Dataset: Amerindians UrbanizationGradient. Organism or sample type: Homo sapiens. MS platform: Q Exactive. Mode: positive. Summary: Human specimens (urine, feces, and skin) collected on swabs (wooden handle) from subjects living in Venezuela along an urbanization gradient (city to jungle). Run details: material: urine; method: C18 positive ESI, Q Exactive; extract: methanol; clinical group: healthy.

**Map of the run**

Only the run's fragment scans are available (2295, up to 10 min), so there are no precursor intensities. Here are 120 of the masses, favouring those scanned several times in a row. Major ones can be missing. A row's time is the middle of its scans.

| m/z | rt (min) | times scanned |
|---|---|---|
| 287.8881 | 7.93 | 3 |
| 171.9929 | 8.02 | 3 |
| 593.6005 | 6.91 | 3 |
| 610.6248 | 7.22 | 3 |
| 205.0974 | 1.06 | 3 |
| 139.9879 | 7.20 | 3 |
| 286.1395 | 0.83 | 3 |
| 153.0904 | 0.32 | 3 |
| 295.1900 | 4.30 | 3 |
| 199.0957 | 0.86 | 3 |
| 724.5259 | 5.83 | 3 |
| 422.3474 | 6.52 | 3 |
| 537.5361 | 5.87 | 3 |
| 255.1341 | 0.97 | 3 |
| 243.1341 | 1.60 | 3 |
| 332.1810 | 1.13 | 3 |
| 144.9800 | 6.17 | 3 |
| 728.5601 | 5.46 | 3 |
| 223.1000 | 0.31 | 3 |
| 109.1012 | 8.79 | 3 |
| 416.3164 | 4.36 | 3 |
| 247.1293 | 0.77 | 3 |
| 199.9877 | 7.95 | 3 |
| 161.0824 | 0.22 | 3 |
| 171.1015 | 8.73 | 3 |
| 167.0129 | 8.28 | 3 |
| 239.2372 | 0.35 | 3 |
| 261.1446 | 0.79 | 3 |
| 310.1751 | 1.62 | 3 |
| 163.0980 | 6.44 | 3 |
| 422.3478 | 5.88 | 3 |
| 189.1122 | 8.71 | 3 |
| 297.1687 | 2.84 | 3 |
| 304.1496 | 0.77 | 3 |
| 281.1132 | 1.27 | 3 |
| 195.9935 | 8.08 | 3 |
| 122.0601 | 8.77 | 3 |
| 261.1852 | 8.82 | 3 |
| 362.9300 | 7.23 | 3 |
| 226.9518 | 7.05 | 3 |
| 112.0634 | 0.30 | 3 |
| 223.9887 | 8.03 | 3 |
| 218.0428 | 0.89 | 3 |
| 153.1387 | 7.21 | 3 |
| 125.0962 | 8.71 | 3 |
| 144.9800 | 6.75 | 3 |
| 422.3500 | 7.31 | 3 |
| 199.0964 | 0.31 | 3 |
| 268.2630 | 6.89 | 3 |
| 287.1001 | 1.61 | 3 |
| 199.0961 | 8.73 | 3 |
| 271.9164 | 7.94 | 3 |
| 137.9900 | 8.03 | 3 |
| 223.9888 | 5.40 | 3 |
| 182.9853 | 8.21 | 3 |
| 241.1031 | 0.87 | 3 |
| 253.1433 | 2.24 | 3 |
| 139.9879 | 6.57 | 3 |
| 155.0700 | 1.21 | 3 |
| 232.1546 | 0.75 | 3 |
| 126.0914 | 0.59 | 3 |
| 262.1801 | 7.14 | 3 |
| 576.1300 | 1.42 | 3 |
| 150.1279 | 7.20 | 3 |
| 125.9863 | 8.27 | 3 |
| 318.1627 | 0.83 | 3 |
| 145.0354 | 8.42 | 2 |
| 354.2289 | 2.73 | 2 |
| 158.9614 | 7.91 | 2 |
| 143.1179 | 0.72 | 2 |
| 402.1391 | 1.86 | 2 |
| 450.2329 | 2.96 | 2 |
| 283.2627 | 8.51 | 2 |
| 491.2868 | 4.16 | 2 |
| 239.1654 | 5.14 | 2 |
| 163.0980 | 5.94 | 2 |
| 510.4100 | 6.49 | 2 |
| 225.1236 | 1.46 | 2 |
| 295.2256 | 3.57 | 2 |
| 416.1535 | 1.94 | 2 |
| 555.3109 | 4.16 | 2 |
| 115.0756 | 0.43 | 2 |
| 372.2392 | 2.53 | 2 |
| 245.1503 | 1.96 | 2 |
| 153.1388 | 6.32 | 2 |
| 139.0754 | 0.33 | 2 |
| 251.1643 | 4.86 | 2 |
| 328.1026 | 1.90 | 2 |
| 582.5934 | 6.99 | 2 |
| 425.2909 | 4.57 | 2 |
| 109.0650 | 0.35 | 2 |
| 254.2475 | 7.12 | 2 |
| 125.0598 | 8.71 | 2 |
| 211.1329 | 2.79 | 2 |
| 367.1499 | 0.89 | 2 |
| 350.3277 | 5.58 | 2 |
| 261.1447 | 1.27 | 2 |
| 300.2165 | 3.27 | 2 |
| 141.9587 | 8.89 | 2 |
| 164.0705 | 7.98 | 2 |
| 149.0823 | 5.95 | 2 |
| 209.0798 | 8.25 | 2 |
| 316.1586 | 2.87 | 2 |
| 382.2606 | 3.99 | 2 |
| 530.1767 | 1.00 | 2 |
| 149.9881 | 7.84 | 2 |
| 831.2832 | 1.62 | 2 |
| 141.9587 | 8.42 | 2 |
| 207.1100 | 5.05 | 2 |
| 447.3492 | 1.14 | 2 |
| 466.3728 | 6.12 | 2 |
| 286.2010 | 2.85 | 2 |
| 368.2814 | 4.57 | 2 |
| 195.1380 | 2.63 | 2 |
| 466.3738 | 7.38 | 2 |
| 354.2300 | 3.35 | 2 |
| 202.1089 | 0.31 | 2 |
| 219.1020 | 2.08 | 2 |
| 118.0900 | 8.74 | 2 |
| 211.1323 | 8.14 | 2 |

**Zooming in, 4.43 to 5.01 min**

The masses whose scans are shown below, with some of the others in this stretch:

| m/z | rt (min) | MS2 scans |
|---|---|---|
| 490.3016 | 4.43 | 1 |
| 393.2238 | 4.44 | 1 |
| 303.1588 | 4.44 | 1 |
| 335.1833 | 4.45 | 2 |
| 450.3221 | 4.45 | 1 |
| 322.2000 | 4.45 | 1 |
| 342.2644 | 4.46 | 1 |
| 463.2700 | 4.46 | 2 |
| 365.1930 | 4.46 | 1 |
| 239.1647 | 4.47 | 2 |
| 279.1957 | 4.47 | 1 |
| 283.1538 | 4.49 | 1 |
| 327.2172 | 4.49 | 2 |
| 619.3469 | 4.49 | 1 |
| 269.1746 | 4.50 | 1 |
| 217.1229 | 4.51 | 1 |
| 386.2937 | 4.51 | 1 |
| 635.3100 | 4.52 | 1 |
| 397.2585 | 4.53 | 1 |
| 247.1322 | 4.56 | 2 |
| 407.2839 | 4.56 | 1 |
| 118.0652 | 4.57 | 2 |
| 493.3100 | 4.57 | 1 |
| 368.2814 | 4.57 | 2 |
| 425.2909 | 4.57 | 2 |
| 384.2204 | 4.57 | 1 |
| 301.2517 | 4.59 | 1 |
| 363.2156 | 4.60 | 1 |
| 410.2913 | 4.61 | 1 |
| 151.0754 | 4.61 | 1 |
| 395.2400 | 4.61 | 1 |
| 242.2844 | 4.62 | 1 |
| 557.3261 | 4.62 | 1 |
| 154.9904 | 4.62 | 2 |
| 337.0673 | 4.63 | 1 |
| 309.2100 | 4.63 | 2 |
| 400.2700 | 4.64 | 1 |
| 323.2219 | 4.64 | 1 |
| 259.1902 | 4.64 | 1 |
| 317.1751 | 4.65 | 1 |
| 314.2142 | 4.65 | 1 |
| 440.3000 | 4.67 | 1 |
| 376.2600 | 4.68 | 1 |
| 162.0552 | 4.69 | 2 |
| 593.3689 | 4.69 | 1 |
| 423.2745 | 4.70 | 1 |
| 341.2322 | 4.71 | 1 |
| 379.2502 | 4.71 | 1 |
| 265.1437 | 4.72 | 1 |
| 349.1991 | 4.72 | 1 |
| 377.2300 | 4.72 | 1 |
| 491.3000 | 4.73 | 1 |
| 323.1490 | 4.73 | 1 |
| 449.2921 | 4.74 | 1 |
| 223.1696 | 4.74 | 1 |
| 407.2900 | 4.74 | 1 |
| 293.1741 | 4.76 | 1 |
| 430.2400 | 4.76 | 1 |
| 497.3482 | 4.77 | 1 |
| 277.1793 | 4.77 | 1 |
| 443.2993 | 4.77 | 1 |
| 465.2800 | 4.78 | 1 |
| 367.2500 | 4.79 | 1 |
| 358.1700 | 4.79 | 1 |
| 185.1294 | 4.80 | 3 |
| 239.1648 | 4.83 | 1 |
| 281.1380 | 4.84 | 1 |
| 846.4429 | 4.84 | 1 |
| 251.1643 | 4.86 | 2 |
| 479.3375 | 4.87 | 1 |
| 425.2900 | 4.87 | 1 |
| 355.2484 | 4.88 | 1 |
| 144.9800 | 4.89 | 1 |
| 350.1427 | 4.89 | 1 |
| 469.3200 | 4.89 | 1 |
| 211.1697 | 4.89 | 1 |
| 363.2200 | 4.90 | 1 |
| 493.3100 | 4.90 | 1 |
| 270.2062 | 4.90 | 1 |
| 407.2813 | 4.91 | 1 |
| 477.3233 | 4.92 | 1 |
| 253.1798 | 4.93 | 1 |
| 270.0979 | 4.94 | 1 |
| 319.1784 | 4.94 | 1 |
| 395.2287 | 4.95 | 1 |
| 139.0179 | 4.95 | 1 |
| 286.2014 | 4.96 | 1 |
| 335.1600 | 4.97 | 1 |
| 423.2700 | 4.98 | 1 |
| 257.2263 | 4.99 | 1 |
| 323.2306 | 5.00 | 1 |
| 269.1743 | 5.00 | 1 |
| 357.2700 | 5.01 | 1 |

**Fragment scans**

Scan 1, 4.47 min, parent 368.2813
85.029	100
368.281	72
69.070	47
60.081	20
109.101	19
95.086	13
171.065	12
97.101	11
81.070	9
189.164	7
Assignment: Level 3: CAR 14:2 | C21H37NO4 | [M+H]+.
Fragment ions: 368.281 precursor; 189.164 C14H21+; 171.065 C8H11O4+; 109.101 C8H13+; 97.101 C7H13+; 95.086 C7H11+; 85.029 C4H5O2+; 81.070 C6H9+; 69.070 C5H9+; 60.081 C3H10N+

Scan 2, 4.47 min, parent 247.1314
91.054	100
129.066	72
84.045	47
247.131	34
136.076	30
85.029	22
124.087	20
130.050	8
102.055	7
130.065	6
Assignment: Best ion formula, uncertain: C15H19O3+. This scan alone may not settle the call.

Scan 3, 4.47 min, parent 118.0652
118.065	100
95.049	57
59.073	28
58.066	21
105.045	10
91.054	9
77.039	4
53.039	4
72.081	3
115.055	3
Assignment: The ion is C8H8N+.

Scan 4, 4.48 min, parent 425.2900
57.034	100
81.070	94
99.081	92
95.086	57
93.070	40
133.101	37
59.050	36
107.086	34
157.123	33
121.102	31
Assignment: Ion C24H41O6+, likely [M+H]+ of C24H40O6; structure open.
Fragment ions: 157.123 C9H17O2+; 133.101 C10H13+; 121.102 C9H13+; 107.086 C8H11+; 99.081 C6H11O+; 95.086 C7H11+; 93.070 C7H9+; 81.070 C6H9+; 59.050 C3H7O+; 57.034 C3H5O+
Possible structures for C24H40O6 [M+H]+ (probability): muqubilone, CC(=O)CCCC(C)(C)C(=O)CCC(C)=CCCC1(C)CCC(C(C)C(=O)O)OO1: 23%; CCC1C(CCCCCCC2(C)CC(C)(CC(=O)O)OO2)C2C(O)C(O)C=C(C)C12: 4%; something else: 73%

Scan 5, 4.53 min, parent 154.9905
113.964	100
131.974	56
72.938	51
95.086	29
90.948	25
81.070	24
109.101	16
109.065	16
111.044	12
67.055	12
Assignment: Probably not a sample metabolite as such: iron adduct ion, FeC4H7N2O+.

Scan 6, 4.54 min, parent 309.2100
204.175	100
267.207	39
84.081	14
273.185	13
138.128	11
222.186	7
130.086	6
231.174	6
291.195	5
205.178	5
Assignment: Fragments with one fitting formula: 138.128 C9H16N+, 84.081 C5H10N+.

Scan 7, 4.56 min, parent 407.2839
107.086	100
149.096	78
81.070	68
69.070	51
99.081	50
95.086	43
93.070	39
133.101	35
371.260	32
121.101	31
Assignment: Fragments with one fitting formula: 149.096 C10H13O+, 133.101 C10H13+, 121.101 C9H13+, 107.086 C8H11+, 99.081 C6H11O+, 95.086 C7H11+, 93.070 C7H9+, 81.070 C6H9+, 69.070 C5H9+. Tentative formulas, best first: C22H39N4OS+ 0.14.

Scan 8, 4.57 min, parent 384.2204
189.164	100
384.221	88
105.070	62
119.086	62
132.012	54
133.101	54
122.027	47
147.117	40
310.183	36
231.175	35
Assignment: Ion C20H34NO4S+, likely [M+H]+ of C20H33NO4S; structure open.
Fragment ions: 384.221 precursor; 310.183 C17H28NO2S+; 231.175 C16H23O+; 189.164 C14H21+; 147.117 C11H15+; 133.101 C10H13+; 132.012 C4H6NO2S+; 122.027 C3H8NO2S+; 119.086 C9H11+; 105.070 C8H9+

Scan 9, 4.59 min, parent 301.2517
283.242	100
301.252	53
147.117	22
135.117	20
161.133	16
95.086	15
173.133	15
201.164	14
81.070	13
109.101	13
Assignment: The ion is C21H33O+. Class: Steroids and steroid derivatives.
Fragment ions: 301.252 precursor; 283.242 C21H31+; 201.164 C15H21+; 173.133 C13H17+; 161.133 C12H17+; 147.117 C11H15+; 135.117 C10H15+; 109.101 C8H13+; 95.086 C7H11+; 81.070 C6H9+

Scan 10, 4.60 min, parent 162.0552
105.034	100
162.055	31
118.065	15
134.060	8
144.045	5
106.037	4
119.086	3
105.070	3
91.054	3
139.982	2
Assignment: The ion is C9H8NO2+.
Fragment ions: 162.055 precursor; 144.045 C9H6NO+; 134.060 C8H8NO+; 118.065 C8H8N+; 105.034 C7H5O+

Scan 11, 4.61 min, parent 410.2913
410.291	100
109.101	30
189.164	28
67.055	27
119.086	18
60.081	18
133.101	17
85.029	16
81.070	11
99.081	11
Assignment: [M+H]+ of CAR 16:3;O, C23H39NO5 (rule-based lipid annotation). The places of the oxygens and of any double bond are not determined.
Fragment ions: 410.291 precursor; 189.164 C14H21+; 133.101 C10H13+; 119.086 C9H11+; 109.101 C8H13+; 99.081 C6H11O+; 85.029 C4H5O2+; 81.070 C6H9+; 67.055 C5H7+; 60.081 C3H10N+

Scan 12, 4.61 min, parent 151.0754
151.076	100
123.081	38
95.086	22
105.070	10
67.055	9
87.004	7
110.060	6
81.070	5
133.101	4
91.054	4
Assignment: The ion is C9H11O2+. May be an in-source fragment.
Fragment ions: 151.076 precursor; 123.081 C8H11O+; 105.070 C8H9+; 95.086 C7H11+; 91.054 C7H7+; 81.070 C6H9+; 67.055 C5H7+

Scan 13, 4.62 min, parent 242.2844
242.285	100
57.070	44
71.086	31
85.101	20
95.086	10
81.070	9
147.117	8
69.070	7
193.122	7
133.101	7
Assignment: The ion is C16H36N+. Class: Organonitrogen compounds. This scan alone may not settle the call.
Fragment ions: 242.285 precursor; 85.101 C6H13+; 71.086 C5H11+; 69.070 C5H9+; 57.070 C4H9+

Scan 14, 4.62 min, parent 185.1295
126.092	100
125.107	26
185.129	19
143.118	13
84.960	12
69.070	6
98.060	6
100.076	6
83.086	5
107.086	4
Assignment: Ion C9H17N2O2+, likely [M+H]+ of C9H16N2O2; structure open.
Fragment ions: 185.129 precursor; 143.118 C7H15N2O+; 126.092 C7H12NO+; 125.107 C7H13N2+; 100.076 C5H10NO+; 98.060 C5H8NO+; 83.086 C6H11+; 69.070 C5H9+
Possible structures for C9H16N2O2 [M+H]+ (probability): N-[3-(2-oxopyrrolidin-1-yl)propyl]acetamide, CC(=O)NCCCN1CCCC1=O: 42%; something else: 58%

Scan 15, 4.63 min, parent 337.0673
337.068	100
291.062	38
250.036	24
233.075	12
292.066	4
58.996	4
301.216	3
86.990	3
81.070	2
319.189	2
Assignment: Level 4: C15H16N2O3S2 | [M+H]+.
Fragment ions: 337.068 precursor; 291.062 C14H15N2OS2+; 250.036 C12H12NOS2+; 233.075 C12H13N2OS+; 86.990 C3H3OS+; 81.070 C6H9+; 58.996 C2H3S+

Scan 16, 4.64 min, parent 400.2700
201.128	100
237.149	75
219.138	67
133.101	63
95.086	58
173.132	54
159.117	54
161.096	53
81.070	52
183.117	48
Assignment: Ion C21H38NO6+, likely [M+NH4]+ of C21H34O6; structure open.
Fragment ions: 237.149 C14H21O3+; 219.138 C14H19O2+; 201.128 C14H17O+; 183.117 C14H15+; 173.132 C13H17+; 161.096 C11H13O+; 159.117 C12H15+; 133.101 C10H13+; 95.086 C7H11+; 81.070 C6H9+

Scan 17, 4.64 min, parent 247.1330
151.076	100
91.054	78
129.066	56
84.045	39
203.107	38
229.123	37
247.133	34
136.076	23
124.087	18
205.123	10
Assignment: [M+H-H2O]+ of C15H20O4; a weak lead is Gamma-CEHC, Cc1c(O)cc2c(c1C)OC(C)(CCC(=O)O)CC2 or something close to it.
Fragment ions: 247.133 precursor; 229.123 C15H17O2+; 205.123 C13H17O2+; 203.107 C13H15O2+; 151.076 C9H11O2+; 91.054 C7H7+
Possible structures for C15H20O4 [M+H-H2O]+ (probability): Gamma-CEHC, Cc1c(O)cc2c(c1C)OC(C)(CCC(=O)O)CC2: 24%; Cc1cc(O)c(C)c2c1OC(C)(CCC(=O)O)CC2: 12%; Cc1cc2c(c(C)c1O)CCC(C)(CCC(=O)O)O2: 9%; something else: 55%

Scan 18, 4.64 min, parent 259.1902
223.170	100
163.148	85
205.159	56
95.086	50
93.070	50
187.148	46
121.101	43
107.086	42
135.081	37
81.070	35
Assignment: A weak lead: FA 14:1;O2, C14H26O4, [M+H]+.
Fragment ions: 223.170 C14H23O2+; 205.159 C14H21O+; 187.148 C14H19+; 163.148 C12H19+; 135.081 C9H11O+; 121.101 C9H13+; 107.086 C8H11+; 95.086 C7H11+; 93.070 C7H9+; 81.070 C6H9+

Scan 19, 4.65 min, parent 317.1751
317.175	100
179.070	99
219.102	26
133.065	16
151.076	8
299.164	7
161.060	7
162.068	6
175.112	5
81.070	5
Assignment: The ion is C19H25O4+.
Fragment ions: 317.175 precursor; 299.164 C19H23O3+; 219.102 C13H15O3+; 179.070 C10H11O3+; 175.112 C12H15O+; 161.060 C10H9O2+; 151.076 C9H11O2+; 133.065 C9H9O+; 81.070 C6H9+

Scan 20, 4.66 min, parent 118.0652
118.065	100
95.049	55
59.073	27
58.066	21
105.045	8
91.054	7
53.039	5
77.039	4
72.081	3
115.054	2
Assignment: The ion is C8H8N+.

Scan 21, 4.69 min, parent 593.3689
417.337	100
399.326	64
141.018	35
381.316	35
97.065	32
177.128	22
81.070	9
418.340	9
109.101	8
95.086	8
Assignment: Ion C33H53O9+, likely [M+H]+ of C33H52O9; structure open. Class: Steroids and steroid derivatives.
Fragment ions: 417.337 C27H45O3+; 399.326 C27H43O2+; 381.316 C27H41O+; 177.128 C12H17O+; 141.018 C6H5O4+; 109.101 C8H13+; 97.065 C6H9O+; 95.086 C7H11+; 81.070 C6H9+

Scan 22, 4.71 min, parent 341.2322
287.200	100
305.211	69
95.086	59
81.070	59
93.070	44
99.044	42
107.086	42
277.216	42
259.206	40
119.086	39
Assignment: The ion is C19H33O5+.
Fragment ions: 305.211 C19H29O3+; 287.200 C19H27O2+; 277.216 C18H29O2+; 259.206 C18H27O+; 119.086 C9H11+; 107.086 C8H11+; 99.044 C5H7O2+; 95.086 C7H11+; 93.070 C7H9+; 81.070 C6H9+

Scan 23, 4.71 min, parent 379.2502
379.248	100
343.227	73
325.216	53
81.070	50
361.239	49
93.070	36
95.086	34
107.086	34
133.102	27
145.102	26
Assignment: Best ion formula, uncertain: C22H35O5+.
Fragment ions: 379.248 precursor; 361.239 C22H33O4+; 343.227 C22H31O3+; 325.216 C22H29O2+; 145.102 C11H13+; 133.102 C10H13+; 107.086 C8H11+; 95.086 C7H11+; 93.070 C7H9+; 81.070 C6H9+

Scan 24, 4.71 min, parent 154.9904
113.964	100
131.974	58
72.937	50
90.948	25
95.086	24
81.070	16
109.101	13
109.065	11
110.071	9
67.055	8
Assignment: Likely inorganic or metal-containing ion.

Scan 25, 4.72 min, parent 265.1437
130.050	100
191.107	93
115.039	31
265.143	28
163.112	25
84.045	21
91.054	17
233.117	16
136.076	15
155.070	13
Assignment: Best ion formula, uncertain: C15H21O4+.
Fragment ions: 265.143 precursor; 233.117 C14H17O3+; 191.107 C12H15O2+; 163.112 C11H15O+; 155.070 C8H11O3+; 115.039 C5H7O3+; 91.054 C7H7+

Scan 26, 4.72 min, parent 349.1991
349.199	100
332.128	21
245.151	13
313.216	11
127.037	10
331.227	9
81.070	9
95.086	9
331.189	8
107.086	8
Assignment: Mass differences fit H2O to 331.189. Fragments with one fitting formula: 107.086 C8H11+, 95.086 C7H11+, 81.070 C6H9+.

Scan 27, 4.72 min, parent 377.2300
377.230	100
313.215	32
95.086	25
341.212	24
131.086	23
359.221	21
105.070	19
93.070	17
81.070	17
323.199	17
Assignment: Ion C20H34NaO5+, likely [M+Na]+ of C20H34O5; structure open.
Fragment ions: 377.230 precursor; 359.221 C20H32NaO4+; 313.215 C19H30NaO2+; 131.086 C10H11+; 105.070 C8H9+; 95.086 C7H11+; 93.070 C7H9+; 81.070 C6H9+
Possible structures for C20H34O5 [M+Na]+ (probability): dinoprost, CCCCCC(O)C=CC1C(O)CC(O)C1CC=CCCCC(=O)O: 44%; 3alpha,6beta,16beta,17,18-Pentahydroxyaphidicolane, CC1(CO)C(O)CCC2(C)C1C(O)CC1CC3CC12CCC3(O)CO: 5%; something else: 51%

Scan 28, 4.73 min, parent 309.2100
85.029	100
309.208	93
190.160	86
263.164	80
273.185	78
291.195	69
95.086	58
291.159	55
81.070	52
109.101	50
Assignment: Fragments with one fitting formula: 109.101 C8H13+, 95.086 C7H11+, 85.029 C4H5O2+, 81.070 C6H9+.

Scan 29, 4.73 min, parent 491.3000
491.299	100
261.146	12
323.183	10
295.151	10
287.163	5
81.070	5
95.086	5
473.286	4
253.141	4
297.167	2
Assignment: Best ion formula, uncertain: C28H43O7+. Another ion of the same compound would help confirm this.

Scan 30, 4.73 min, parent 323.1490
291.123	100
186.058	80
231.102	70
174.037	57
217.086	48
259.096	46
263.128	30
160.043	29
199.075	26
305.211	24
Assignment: Ion C17H23O6+, likely [M+H]+ of C17H22O6; structure open.
Fragment ions: 291.123 C16H19O5+; 263.128 C15H19O4+; 259.096 C15H15O4+; 231.102 C14H15O3+; 217.086 C13H13O3+
Possible structures for C17H22O6 [M+H]+ (probability): COC(=O)CCC(C)=CCC1=C(C)C(=O)C(OC)=C(OC)C1=O: 35%; COC(=O)C1CCC(C2=C(C)C(=O)C(OC)=C(OC)C2=O)CC1: 3%; something else: 62%

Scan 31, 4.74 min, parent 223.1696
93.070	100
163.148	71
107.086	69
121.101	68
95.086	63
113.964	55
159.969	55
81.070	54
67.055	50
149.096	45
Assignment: The ion is C14H23O2+.
Fragment ions: 163.148 C12H19+; 149.096 C10H13O+; 121.101 C9H13+; 107.086 C8H11+; 95.086 C7H11+; 93.070 C7H9+; 81.070 C6H9+; 67.055 C5H7+

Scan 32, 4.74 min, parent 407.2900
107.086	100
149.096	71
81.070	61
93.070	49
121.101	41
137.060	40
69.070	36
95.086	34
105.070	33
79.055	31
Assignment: Best ion formula, uncertain: C23H39N2O4+. Another ion of the same compound would help confirm this.
Fragment ions: 149.096 C10H13O+; 137.060 C8H9O2+; 121.101 C9H13+; 107.086 C8H11+; 105.070 C8H9+; 95.086 C7H11+; 93.070 C7H9+; 81.070 C6H9+; 79.055 C6H7+; 69.070 C5H9+

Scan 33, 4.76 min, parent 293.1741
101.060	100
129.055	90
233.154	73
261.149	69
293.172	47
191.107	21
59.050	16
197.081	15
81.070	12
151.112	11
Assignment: Ion C17H25O4+, likely [M+H]+ of C17H24O4; structure open.
Fragment ions: 293.172 precursor; 261.149 C16H21O3+; 233.154 C15H21O2+; 197.081 C10H13O4+; 191.107 C12H15O2+; 151.112 C10H15O+; 129.055 C6H9O3+; 101.060 C5H9O2+; 81.070 C6H9+; 59.050 C3H7O+
Possible structures for C17H24O4 [M+H]+ (probability): COC(=O)CCCC(=O)c1cc(C(C)C)c(OC)cc1C: 11%; methyl 5-(4-ethoxy-2,3,6-trimethylphenyl)-5-oxopentanoate, CCOc1cc(C)c(C(=O)CCCC(=O)OC)c(C)c1C: 6%; something else: 83%

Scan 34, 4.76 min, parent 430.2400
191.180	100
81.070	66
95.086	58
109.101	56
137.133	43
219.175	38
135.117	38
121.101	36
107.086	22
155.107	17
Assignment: Fragments with one fitting formula: 137.133 C10H17+, 135.117 C10H15+, 121.101 C9H13+, 109.101 C8H13+, 107.086 C8H11+, 95.086 C7H11+, 81.070 C6H9+. Tentative formulas, best first: C25H36NO3S+ 0.43.

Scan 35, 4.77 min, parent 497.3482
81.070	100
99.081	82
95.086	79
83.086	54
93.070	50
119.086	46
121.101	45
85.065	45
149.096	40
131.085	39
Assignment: Best ion formula, uncertain: C28H49O7+. Another ion of the same compound would help confirm this.
Fragment ions: 149.096 C10H13O+; 131.085 C10H11+; 121.101 C9H13+; 119.086 C9H11+; 99.081 C6H11O+; 95.086 C7H11+; 93.070 C7H9+; 85.065 C5H9O+; 83.086 C6H11+; 81.070 C6H9+

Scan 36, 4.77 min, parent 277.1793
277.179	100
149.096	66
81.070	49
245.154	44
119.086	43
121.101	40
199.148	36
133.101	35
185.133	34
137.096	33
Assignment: The ion is C17H25O3+.
Fragment ions: 277.179 precursor; 245.154 C16H21O2+; 199.148 C15H19+; 185.133 C14H17+; 149.096 C10H13O+; 137.096 C9H13O+; 133.101 C10H13+; 121.101 C9H13+; 119.086 C9H11+; 81.070 C6H9+

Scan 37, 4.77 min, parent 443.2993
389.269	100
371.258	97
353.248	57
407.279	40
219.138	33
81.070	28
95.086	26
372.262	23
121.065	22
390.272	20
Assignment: Best ion formula, uncertain: C24H43O7+. Another ion of the same compound would help confirm this.
Fragment ions: 407.279 C24H39O5+; 389.269 C24H37O4+; 371.258 C24H35O3+; 353.248 C24H33O2+; 219.138 C14H19O2+; 121.065 C8H9O+; 95.086 C7H11+; 81.070 C6H9+

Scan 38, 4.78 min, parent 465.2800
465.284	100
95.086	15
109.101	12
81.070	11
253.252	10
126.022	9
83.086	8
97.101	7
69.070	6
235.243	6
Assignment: Fragments with one fitting formula: 109.101 C8H13+, 97.101 C7H13+, 95.086 C7H11+, 83.086 C6H11+, 81.070 C6H9+, 69.070 C5H9+.

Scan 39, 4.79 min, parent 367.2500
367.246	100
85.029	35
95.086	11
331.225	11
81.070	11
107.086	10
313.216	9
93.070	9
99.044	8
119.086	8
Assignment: Best ion formula, uncertain: C21H35O5+. This scan alone may not settle the call.
Fragment ions: 367.246 precursor; 313.216 C21H29O2+; 119.086 C9H11+; 107.086 C8H11+; 99.044 C5H7O2+; 95.086 C7H11+; 93.070 C7H9+; 85.029 C4H5O2+; 81.070 C6H9+

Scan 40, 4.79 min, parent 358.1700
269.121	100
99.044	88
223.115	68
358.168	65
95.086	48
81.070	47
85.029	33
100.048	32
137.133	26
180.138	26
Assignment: Fragments with one fitting formula: 137.133 C10H17+, 99.044 C5H7O2+, 95.086 C7H11+, 85.029 C4H5O2+, 81.070 C6H9+. Tentative formulas, best first: C17H28NO5S+ 0.49.

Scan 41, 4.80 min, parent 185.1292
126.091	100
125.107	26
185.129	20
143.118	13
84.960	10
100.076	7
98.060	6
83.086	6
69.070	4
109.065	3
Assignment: Ion C9H17N2O2+, likely [M+H]+ of C9H16N2O2; structure open.
Fragment ions: 185.129 precursor; 143.118 C7H15N2O+; 126.091 C7H12NO+; 125.107 C7H13N2+; 100.076 C5H10NO+; 98.060 C5H8NO+; 83.086 C6H11+
Possible structures for C9H16N2O2 [M+H]+ (probability): N-[3-(2-oxopyrrolidin-1-yl)propyl]acetamide, CC(=O)NCCCN1CCCC1=O: 42%; something else: 58%

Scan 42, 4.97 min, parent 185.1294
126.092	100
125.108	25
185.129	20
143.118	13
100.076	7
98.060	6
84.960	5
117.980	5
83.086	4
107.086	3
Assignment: Ion C9H17N2O2+, likely [M+H]+ of C9H16N2O2; structure open.
Fragment ions: 185.129 precursor; 143.118 C7H15N2O+; 126.092 C7H12NO+; 125.108 C7H13N2+; 100.076 C5H10NO+; 98.060 C5H8NO+; 83.086 C6H11+
Possible structures for C9H16N2O2 [M+H]+ (probability): N-[3-(2-oxopyrrolidin-1-yl)propyl]acetamide, CC(=O)NCCCN1CCCC1=O: 35%; something else: 65%

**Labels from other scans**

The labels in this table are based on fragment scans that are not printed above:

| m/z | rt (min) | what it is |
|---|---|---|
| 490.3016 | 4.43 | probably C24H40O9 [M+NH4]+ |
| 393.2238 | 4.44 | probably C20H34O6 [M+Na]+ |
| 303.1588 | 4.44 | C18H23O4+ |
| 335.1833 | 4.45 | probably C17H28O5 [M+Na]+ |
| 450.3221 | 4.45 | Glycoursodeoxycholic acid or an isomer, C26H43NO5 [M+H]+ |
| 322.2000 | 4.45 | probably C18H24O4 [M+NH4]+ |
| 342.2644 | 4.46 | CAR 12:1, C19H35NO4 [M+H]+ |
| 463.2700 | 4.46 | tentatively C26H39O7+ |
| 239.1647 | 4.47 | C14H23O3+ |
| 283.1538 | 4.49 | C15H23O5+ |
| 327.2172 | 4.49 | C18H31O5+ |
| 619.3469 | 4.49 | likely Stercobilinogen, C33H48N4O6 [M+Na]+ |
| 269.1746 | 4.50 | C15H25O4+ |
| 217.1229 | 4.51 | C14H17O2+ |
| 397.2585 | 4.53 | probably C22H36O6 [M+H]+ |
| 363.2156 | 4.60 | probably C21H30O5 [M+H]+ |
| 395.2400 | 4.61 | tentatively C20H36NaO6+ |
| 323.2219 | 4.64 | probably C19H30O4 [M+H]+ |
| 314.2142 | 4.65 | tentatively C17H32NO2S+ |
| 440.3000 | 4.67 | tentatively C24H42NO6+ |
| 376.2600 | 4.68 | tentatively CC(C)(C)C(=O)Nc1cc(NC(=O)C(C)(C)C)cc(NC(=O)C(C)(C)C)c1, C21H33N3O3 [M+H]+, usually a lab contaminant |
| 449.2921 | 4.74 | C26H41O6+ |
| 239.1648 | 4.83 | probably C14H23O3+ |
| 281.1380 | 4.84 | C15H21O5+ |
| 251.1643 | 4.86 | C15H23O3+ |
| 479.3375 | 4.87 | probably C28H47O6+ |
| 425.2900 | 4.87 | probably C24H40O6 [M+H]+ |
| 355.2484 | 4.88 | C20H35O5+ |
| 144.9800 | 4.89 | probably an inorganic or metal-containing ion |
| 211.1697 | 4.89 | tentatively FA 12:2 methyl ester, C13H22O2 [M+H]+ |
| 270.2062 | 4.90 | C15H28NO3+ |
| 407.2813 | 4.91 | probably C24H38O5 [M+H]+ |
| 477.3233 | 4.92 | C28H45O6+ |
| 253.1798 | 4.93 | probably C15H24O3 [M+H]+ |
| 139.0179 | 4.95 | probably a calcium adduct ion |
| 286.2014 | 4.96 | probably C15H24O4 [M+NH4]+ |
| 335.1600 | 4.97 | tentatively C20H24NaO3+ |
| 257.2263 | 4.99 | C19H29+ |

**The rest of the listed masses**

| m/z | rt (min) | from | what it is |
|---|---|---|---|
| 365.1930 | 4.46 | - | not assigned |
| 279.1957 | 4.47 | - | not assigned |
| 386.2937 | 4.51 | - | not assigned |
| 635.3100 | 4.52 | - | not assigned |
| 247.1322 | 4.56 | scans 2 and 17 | tentatively Gamma-CEHC or an isomer, C15H20O4 [M+H-H2O]+ |
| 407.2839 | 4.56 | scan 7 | not assigned |
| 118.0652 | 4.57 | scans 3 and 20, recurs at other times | probably C8H8N+ (perhaps background, or a peak's tail) |
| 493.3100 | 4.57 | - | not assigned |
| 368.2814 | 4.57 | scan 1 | CAR 14:2, C21H37NO4 [M+H]+ |
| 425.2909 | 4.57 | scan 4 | probably C24H40O6 [M+H]+ |
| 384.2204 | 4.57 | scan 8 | probably C20H33NO4S [M+H]+ |
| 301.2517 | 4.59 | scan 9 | C21H33O+ |
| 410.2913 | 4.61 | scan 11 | CAR 16:3;O, C23H39NO5 [M+H]+ |
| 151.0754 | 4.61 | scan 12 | C9H11O2+ |
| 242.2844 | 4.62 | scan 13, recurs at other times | probably C16H36N+ (perhaps background, or a peak's tail) |
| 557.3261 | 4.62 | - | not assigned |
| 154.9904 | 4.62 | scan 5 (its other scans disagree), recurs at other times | probably an iron adduct ion (perhaps background, or a peak's tail) |
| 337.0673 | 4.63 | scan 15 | probably C15H16N2O3S2 [M+H]+ |
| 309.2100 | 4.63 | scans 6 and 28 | not assigned |
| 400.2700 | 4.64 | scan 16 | probably C21H34O6 [M+NH4]+ |
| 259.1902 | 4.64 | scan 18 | tentatively FA 14:1;O2, C14H26O4 [M+H]+ |
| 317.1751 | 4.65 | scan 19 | C19H25O4+ |
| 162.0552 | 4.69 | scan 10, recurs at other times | C9H8NO2+ (perhaps background, or a peak's tail) |
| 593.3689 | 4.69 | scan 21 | probably C33H52O9 [M+H]+ |
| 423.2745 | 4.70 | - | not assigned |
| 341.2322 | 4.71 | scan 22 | C19H33O5+ |
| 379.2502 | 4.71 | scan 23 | tentatively C22H35O5+ |
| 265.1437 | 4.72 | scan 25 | tentatively C15H21O4+ |
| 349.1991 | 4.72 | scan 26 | not assigned |
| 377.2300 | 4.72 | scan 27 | probably C20H34O5 [M+Na]+ |
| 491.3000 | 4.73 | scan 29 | tentatively C28H43O7+ |
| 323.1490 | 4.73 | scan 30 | probably C17H22O6 [M+H]+ |
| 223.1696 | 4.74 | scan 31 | C14H23O2+ |
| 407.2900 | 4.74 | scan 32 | tentatively C23H39N2O4+ |
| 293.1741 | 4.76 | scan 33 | probably C17H24O4 [M+H]+ |
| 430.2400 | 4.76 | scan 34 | not assigned |
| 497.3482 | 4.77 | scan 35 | tentatively C28H49O7+ |
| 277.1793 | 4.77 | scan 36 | C17H25O3+ |
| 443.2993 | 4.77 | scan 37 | tentatively C24H43O7+ |
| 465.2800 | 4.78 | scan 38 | not assigned |
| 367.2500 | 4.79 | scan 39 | tentatively C21H35O5+ |
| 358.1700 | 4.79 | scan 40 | not assigned |
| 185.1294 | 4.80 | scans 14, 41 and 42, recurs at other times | probably C9H16N2O2 [M+H]+ (perhaps background, or a peak's tail) |
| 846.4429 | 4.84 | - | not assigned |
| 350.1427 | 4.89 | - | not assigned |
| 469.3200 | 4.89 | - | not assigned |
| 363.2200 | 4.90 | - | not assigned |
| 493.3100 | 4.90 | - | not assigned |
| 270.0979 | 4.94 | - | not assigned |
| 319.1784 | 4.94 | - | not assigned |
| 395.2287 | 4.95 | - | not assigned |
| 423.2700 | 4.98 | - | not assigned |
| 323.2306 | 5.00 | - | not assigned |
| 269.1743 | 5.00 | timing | probably [M+H]+ of the molecule that gives 286.2014 (C15H24O4) |
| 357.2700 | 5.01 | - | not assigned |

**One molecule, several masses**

- At 4.96 min, 2 masses probably come from one molecule, C15H24O4: 286.2014 [M+NH4]+ and 269.1743 [M+H]+.